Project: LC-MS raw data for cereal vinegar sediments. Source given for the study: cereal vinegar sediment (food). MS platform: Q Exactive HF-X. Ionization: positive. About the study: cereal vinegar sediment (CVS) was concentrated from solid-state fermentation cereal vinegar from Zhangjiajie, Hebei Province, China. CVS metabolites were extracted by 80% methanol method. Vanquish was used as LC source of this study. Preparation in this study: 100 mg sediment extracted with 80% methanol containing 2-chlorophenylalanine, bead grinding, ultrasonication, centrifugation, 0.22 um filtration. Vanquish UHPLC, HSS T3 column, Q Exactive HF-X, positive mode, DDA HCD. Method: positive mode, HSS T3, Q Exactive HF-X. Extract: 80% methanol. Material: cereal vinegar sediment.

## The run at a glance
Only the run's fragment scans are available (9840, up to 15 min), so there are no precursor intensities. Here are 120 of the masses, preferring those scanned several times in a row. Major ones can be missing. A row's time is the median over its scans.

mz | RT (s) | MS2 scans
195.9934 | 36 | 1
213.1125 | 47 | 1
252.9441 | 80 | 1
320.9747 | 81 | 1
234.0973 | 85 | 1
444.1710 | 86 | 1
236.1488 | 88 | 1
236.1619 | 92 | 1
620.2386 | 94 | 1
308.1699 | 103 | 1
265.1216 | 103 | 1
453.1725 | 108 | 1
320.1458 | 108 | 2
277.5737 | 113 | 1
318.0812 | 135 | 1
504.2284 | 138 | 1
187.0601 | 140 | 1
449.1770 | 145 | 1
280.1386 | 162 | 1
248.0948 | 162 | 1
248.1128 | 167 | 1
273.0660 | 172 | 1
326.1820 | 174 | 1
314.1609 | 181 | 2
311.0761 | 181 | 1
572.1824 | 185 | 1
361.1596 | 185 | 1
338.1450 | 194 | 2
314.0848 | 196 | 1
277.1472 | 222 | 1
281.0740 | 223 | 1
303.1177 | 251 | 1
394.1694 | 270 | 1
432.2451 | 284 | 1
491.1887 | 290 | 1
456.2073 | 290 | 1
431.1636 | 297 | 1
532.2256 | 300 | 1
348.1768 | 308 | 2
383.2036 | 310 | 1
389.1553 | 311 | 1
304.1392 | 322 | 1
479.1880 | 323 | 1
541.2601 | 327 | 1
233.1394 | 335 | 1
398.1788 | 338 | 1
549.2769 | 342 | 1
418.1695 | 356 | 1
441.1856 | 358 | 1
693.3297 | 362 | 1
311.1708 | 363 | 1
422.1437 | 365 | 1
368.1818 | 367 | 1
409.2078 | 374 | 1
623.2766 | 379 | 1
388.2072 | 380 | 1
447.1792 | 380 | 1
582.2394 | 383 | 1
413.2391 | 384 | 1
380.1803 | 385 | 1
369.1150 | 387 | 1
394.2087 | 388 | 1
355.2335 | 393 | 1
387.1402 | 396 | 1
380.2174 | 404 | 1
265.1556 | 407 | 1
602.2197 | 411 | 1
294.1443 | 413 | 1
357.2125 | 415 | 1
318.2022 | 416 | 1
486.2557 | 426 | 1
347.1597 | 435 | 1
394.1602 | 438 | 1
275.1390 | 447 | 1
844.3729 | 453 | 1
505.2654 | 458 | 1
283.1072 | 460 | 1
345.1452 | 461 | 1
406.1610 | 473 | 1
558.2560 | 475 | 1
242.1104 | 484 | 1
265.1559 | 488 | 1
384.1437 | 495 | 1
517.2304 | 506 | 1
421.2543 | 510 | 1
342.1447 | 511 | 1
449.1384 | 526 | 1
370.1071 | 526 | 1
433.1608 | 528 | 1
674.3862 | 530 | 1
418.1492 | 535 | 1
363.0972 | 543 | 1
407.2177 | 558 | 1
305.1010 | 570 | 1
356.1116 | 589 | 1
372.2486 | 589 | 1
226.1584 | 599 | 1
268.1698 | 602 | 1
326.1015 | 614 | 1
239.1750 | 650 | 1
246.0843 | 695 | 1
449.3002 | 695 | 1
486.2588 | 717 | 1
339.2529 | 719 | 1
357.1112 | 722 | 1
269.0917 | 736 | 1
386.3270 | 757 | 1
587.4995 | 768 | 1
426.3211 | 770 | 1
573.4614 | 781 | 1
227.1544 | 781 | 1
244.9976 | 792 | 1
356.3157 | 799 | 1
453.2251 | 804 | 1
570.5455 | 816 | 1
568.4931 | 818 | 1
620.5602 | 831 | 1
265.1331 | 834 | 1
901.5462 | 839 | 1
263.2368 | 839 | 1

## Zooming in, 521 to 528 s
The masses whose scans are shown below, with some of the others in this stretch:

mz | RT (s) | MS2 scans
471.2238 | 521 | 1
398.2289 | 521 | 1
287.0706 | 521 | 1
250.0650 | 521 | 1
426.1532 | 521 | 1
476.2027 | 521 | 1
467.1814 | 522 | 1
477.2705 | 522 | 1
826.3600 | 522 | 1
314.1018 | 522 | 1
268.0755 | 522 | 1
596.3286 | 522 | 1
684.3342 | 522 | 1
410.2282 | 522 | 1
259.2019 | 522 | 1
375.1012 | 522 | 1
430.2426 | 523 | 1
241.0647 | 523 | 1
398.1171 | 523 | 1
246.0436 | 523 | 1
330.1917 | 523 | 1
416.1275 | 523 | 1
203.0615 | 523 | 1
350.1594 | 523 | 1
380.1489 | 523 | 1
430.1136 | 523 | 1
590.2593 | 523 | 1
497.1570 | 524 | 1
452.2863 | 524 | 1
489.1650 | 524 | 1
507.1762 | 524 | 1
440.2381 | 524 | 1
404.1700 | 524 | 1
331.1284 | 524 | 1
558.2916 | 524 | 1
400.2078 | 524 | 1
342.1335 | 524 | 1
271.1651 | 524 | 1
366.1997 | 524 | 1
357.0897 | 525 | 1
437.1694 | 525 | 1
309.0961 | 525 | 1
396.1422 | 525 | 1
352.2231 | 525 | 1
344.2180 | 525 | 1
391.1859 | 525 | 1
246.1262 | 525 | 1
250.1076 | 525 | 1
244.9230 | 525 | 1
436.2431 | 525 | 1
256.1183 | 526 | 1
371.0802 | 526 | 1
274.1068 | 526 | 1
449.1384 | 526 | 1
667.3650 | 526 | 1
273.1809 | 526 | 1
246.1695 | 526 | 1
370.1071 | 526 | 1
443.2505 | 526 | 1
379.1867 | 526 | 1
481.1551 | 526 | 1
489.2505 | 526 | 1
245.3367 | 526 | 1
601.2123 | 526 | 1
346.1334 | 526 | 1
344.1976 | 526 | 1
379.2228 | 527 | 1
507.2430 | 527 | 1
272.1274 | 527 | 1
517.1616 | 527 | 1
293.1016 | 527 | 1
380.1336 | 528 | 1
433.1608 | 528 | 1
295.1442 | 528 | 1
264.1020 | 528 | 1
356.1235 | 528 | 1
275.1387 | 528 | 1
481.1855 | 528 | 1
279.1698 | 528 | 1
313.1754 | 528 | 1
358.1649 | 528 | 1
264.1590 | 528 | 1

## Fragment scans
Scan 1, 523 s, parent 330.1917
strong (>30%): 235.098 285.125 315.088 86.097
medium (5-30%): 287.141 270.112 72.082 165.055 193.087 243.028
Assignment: Small ions: 86.097 C5H12N+, 72.082 C4H10N+.

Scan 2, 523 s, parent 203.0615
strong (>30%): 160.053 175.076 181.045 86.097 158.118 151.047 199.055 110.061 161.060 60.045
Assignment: Small ions: 110.061 C6H8NO+.

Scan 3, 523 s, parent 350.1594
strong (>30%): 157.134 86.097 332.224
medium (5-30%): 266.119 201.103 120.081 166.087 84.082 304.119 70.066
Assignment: Mass differences fit C2H6O to 304.119. Small ions: 157.134 C8H17N2O+, 120.081 C8H10N+, 86.097 C5H12N+, 84.082 C5H10N+.

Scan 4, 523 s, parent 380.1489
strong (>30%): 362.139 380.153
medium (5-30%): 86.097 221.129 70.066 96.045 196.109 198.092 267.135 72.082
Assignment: Mass differences fit H2O to 362.139. Small ions: 96.045 C5H6NO+, 86.097 C5H12N+, 72.082 C4H10N+, 70.066 C4H8N+. Candidate ion formulas, none certain: C14H26N3O7S+ 0.35.

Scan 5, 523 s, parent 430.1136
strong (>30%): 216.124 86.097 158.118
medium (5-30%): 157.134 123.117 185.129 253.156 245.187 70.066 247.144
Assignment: Small ions: 158.118 C8H16NO2+, 157.134 C8H17N2O+, 123.117 C9H15+, 86.097 C5H12N+, 70.066 C4H8N+.

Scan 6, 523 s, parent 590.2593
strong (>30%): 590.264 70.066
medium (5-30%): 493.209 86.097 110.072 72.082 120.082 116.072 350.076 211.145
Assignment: Ion C29H37N5NaO7+, likely [M+Na]+ of C29H37N5O7; structure open. This ion alone may not settle the call.
Assigned peaks:
- 70.066 C4H8N+
- 72.082 C4H10N+
- 86.097 C5H12N+
- 110.072 C5H8N3+
- 116.072 C5H10NO2+
- 120.082 C8H10N+
- 211.145 C11H19N2O2+
- 350.076 C16H13N3NaO5+
- 493.209 C24H30N4NaO6+ (loss of C5H7NO)
- 590.264 precursor

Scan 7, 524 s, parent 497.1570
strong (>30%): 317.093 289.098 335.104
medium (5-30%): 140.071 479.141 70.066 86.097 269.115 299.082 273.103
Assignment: Small ions: 140.071 C7H10NO2+, 86.097 C5H12N+.

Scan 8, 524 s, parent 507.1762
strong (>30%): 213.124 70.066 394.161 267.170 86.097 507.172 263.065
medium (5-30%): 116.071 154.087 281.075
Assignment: Small ions: 154.087 C8H12NO2+, 116.071 C5H10NO2+, 86.097 C5H12N+.

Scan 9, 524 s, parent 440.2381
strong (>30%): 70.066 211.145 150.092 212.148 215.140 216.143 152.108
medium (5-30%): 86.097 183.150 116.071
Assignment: Small ions: 152.108 C9H14NO+, 150.092 C9H12NO+, 116.071 C5H10NO2+, 86.097 C5H12N+, 70.066 C4H8N+.

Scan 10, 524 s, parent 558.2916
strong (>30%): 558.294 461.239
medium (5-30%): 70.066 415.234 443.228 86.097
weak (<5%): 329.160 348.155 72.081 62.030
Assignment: Small ions: 86.097 C5H12N+, 72.081 C4H10N+, 70.066 C4H8N+.

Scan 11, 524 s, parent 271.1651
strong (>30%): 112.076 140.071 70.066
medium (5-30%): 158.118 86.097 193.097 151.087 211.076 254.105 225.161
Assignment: Ion C13H23N2O4+, likely [M+H]+ of C13H22N2O4; structure open.
Assigned peaks:
- 70.066 C4H8N+
- 86.097 C5H12N+
- 112.076 C6H10NO+
- 140.071 C7H10NO2+
- 151.087 C8H11N2O+
- 158.118 C8H16NO2+
- 193.097 C10H13N2O2+
- 225.161 C12H21N2O2+ (loss of CH2O2)

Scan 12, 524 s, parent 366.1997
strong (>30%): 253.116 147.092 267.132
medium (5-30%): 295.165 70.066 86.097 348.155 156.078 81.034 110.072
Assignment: Ion C16H29N3NaO5+, likely [M+Na]+ of C16H29N3O5; structure open. This ion alone may not settle the call.
Assigned peaks:
- 70.066 C4H8N+
- 81.034 C5H5O+
- 86.097 C5H12N+
- 110.072 C5H8N3+
- 147.092 C9H11N2+
- 156.078 C6H10N3O2+
- 253.116 C10H18N2NaO4+
- 267.132 C11H20N2NaO4+ (loss of C5H9NO)
- 295.165 C13H24N2NaO4+ (loss of C3H5NO)

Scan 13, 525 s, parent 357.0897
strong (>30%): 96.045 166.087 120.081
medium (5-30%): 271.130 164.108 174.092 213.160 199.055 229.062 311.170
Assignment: Small ions: 120.081 C8H10N+, 96.045 C5H6NO+. Candidate ion formulas, none certain: C18H17N2O4S+ 0.14.

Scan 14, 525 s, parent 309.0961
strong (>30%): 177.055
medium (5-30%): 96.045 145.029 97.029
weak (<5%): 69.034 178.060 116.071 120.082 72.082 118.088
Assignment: Composition C15H17O7+; not identified further.
Assigned peaks:
- 69.034 C4H5O+
- 97.029 C5H5O2+
- 145.029 C9H5O2+
- 177.055 C10H9O3+

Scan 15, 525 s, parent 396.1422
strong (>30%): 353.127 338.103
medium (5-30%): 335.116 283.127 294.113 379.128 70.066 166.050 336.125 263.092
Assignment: Small ions: 70.066 C4H8N+.

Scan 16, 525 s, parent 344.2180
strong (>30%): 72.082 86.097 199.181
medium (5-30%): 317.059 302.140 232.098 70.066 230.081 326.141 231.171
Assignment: Ion C16H30N3O5+, likely [M+H]+ of C16H29N3O5; structure open.
Assigned peaks:
- 70.066 C4H8N+
- 72.082 C4H10N+
- 86.097 C5H12N+
- 199.181 C11H23N2O+
- 231.171 C11H23N2O3+

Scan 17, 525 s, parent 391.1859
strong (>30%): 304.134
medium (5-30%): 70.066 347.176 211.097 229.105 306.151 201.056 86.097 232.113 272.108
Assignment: Best ion formula, uncertain: C20H27N2O6+. This ion alone may not settle the call.

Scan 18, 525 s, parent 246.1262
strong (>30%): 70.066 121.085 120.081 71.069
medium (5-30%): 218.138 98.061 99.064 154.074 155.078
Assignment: Small ions: 120.081 C8H10N+, 98.061 C5H8NO+, 70.066 C4H8N+.

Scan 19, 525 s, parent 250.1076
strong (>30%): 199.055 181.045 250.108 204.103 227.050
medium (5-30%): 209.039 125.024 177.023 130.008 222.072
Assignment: Best ion formula, uncertain: C13H16NO4+. This scan alone may not settle the call. Much of the strong signal is not assigned to this ion.

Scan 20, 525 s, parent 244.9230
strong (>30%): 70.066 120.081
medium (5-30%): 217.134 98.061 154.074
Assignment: No annotation.

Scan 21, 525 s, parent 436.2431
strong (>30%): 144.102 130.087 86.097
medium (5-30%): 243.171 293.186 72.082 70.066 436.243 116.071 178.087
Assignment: Small ions: 144.102 C7H14NO2+, 130.087 C6H12NO2+, 116.071 C5H10NO2+, 86.097 C5H12N+, 72.082 C4H10N+.

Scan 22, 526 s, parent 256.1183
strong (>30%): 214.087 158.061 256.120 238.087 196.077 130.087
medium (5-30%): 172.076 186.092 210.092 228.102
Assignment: Best ion formula, uncertain: C12H18NO5+. This scan alone may not settle the call.

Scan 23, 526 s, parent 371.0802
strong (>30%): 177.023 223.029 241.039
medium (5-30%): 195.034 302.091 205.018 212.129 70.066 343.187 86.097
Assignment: Best ion formula, uncertain: C19H16ClN2O4+.
Assigned peaks:
- 70.066 C4H8N+
- 177.023 C9H6ClN2+
- 195.034 C9H8ClN2O+
- 205.018 C10H6ClN2O+
- 223.029 C10H8ClN2O2+
- 241.039 C10H10ClN2O3+

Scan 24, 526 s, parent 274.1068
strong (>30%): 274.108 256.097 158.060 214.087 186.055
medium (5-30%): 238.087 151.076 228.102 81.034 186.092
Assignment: Composition C15H16NO4+; not identified further.
Assigned peaks:
- 81.034 C5H5O+
- 151.076 C9H11O2+
- 158.060 C10H8NO+
- 186.055 C11H8NO2+ (loss of C4H8O2)
- 186.092 C12H12NO+ (loss of C3H4O3)
- 214.087 C13H12NO2+ (loss of C2H4O2)
- 228.102 C14H14NO2+ (loss of CH2O2)
- 238.087 C15H12NO2+ (loss of 2 H2O)
- 256.097 C15H14NO3+ (loss of H2O)
- 274.108 precursor

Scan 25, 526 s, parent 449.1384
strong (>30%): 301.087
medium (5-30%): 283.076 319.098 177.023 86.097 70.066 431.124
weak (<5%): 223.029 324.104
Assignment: Small ions: 86.097 C5H12N+, 70.066 C4H8N+.

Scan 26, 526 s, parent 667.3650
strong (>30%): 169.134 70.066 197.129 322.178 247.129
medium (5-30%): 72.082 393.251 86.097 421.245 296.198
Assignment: Small ions: 169.134 C9H17N2O+, 86.097 C5H12N+, 70.066 C4H8N+.

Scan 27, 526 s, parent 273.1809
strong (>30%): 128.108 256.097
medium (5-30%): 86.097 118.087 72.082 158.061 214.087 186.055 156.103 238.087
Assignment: Ion C13H25N2O4+, likely [M+H]+ of C13H24N2O4; structure open.
Assigned peaks:
- 72.082 C4H10N+
- 86.097 C5H12N+
- 118.087 C5H12NO2+
- 128.108 C7H14NO+
- 156.103 C8H14NO2+

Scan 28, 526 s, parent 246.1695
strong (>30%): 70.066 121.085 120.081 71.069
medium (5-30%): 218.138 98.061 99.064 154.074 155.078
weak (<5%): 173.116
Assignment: Best ion formula, uncertain: C12H24NO4+.
Assigned peaks:
- 70.066 C4H8N+
- 98.061 C5H8NO+
- 120.081 C8H10N+

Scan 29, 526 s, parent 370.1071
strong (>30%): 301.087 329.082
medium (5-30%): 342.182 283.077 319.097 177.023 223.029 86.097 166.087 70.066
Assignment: Candidate ion formulas, none certain: C23H16NO4+ 0.64. Under C23H16NO4+: assigned ions: 329.082 C21H13O4+, 301.087 C20H13O3+, 283.077 C20H11O2+.

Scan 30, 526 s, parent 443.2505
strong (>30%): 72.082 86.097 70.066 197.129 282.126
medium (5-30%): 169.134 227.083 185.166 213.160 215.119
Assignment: Best ion formula, uncertain: C20H35N4O7+.
Assigned peaks:
- 70.066 C4H8N+
- 72.082 C4H10N+
- 86.097 C5H12N+
- 169.134 C9H17N2O+
- 185.166 C10H21N2O+
- 197.129 C10H17N2O2+
- 213.160 C11H21N2O2+
- 215.119 C13H15N2O+
- 227.083 C13H11N2O2+
- 282.126 C18H18O3+•

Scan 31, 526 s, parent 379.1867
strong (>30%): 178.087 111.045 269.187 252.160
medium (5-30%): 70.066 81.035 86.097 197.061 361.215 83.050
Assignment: Best ion formula, uncertain: C19H27N2O6+.
Assigned peaks:
- 70.066 C4H8N+
- 81.035 C5H5O+
- 83.050 C5H7O+
- 86.097 C5H12N+
- 111.045 C6H7O2+
- 178.087 C10H12NO2+
- 197.061 C13H9O2+
- 252.160 C14H22NO3+

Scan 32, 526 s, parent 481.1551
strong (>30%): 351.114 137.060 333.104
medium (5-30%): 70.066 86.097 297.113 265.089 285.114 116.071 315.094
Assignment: Small ions: 116.071 C5H10NO2+, 86.097 C5H12N+, 70.066 C4H8N+.

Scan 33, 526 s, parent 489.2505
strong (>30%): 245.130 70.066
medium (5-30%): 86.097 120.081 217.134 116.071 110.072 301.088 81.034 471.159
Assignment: The ion at 245.130 would be the monomer if this is a proton-bound dimer. Small ions: 120.081 C8H10N+, 116.071 C5H10NO2+, 110.072 C5H8N3+, 86.097 C5H12N+, 81.034 C5H5O+, 70.066 C4H8N+.

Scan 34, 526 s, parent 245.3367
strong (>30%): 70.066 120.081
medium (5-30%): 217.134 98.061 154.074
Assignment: No annotation.

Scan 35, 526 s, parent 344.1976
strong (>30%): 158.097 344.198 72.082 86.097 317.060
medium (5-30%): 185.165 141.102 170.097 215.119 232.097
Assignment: Small ions: 170.097 C12H12N+, 158.097 C11H12N+, 141.102 C7H13N2O+, 86.097 C5H12N+, 72.082 C4H10N+. Candidate ion formulas, none certain: C19H26N3O3+ 0.48.

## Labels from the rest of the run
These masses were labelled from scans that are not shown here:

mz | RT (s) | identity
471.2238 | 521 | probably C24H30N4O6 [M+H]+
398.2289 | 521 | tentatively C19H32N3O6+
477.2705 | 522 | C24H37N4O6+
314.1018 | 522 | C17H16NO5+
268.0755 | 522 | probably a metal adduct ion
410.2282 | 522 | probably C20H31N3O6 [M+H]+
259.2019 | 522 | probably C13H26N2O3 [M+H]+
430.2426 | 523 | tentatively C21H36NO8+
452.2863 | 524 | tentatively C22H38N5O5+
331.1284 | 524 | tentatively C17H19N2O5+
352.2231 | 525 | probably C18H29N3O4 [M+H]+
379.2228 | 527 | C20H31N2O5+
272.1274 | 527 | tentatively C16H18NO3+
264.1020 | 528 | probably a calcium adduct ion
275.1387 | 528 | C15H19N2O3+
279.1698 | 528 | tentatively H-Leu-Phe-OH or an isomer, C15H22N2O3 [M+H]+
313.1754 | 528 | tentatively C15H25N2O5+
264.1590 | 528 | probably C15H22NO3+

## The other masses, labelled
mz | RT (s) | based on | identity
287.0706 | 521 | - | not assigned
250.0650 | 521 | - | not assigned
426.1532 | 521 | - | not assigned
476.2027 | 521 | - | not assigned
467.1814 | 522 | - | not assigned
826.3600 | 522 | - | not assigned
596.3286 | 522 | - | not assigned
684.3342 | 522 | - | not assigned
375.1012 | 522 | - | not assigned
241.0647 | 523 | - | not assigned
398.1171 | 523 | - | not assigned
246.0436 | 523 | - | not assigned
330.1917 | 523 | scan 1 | not assigned
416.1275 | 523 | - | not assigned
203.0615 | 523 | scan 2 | not assigned
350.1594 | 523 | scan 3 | not assigned
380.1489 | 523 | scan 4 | not assigned
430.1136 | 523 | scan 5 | not assigned
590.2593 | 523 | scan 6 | probably C29H37N5O7 [M+Na]+
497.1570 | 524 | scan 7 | not assigned
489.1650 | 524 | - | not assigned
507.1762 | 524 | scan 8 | not assigned
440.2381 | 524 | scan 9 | not assigned
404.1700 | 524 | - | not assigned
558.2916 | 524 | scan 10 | not assigned
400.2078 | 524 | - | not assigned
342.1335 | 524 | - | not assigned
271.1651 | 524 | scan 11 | probably C13H22N2O4 [M+H]+
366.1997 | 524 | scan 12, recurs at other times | probably C16H29N3O5 [M+Na]+ (perhaps background, or a peak's tail)
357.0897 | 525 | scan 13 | not assigned
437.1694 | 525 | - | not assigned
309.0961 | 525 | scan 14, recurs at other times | C15H17O7+ (perhaps background, or a peak's tail)
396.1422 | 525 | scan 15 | not assigned
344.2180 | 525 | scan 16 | probably C16H29N3O5 [M+H]+
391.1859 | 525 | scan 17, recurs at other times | tentatively C20H27N2O6+ (perhaps background, or a peak's tail)
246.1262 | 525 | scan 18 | not assigned
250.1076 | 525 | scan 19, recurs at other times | tentatively C13H16NO4+ (the spectrum may be mixed) (perhaps background, or a peak's tail)
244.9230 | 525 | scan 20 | not assigned
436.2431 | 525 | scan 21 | not assigned
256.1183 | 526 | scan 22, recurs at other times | tentatively C12H18NO5+ (perhaps background, or a peak's tail)
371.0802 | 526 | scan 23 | tentatively C19H16ClN2O4+
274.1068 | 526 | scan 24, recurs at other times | C15H16NO4+ (perhaps background, or a peak's tail)
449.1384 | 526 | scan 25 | not assigned
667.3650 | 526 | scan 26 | not assigned
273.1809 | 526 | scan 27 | probably C13H24N2O4 [M+H]+
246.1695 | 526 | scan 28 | tentatively C12H24NO4+
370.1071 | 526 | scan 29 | not assigned
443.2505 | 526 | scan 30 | tentatively C20H35N4O7+
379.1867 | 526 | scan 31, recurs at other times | tentatively C19H27N2O6+ (perhaps background, or a peak's tail)
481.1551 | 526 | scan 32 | not assigned
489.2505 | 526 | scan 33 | not assigned
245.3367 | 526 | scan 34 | not assigned
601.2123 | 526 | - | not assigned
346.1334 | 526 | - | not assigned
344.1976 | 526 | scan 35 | not assigned
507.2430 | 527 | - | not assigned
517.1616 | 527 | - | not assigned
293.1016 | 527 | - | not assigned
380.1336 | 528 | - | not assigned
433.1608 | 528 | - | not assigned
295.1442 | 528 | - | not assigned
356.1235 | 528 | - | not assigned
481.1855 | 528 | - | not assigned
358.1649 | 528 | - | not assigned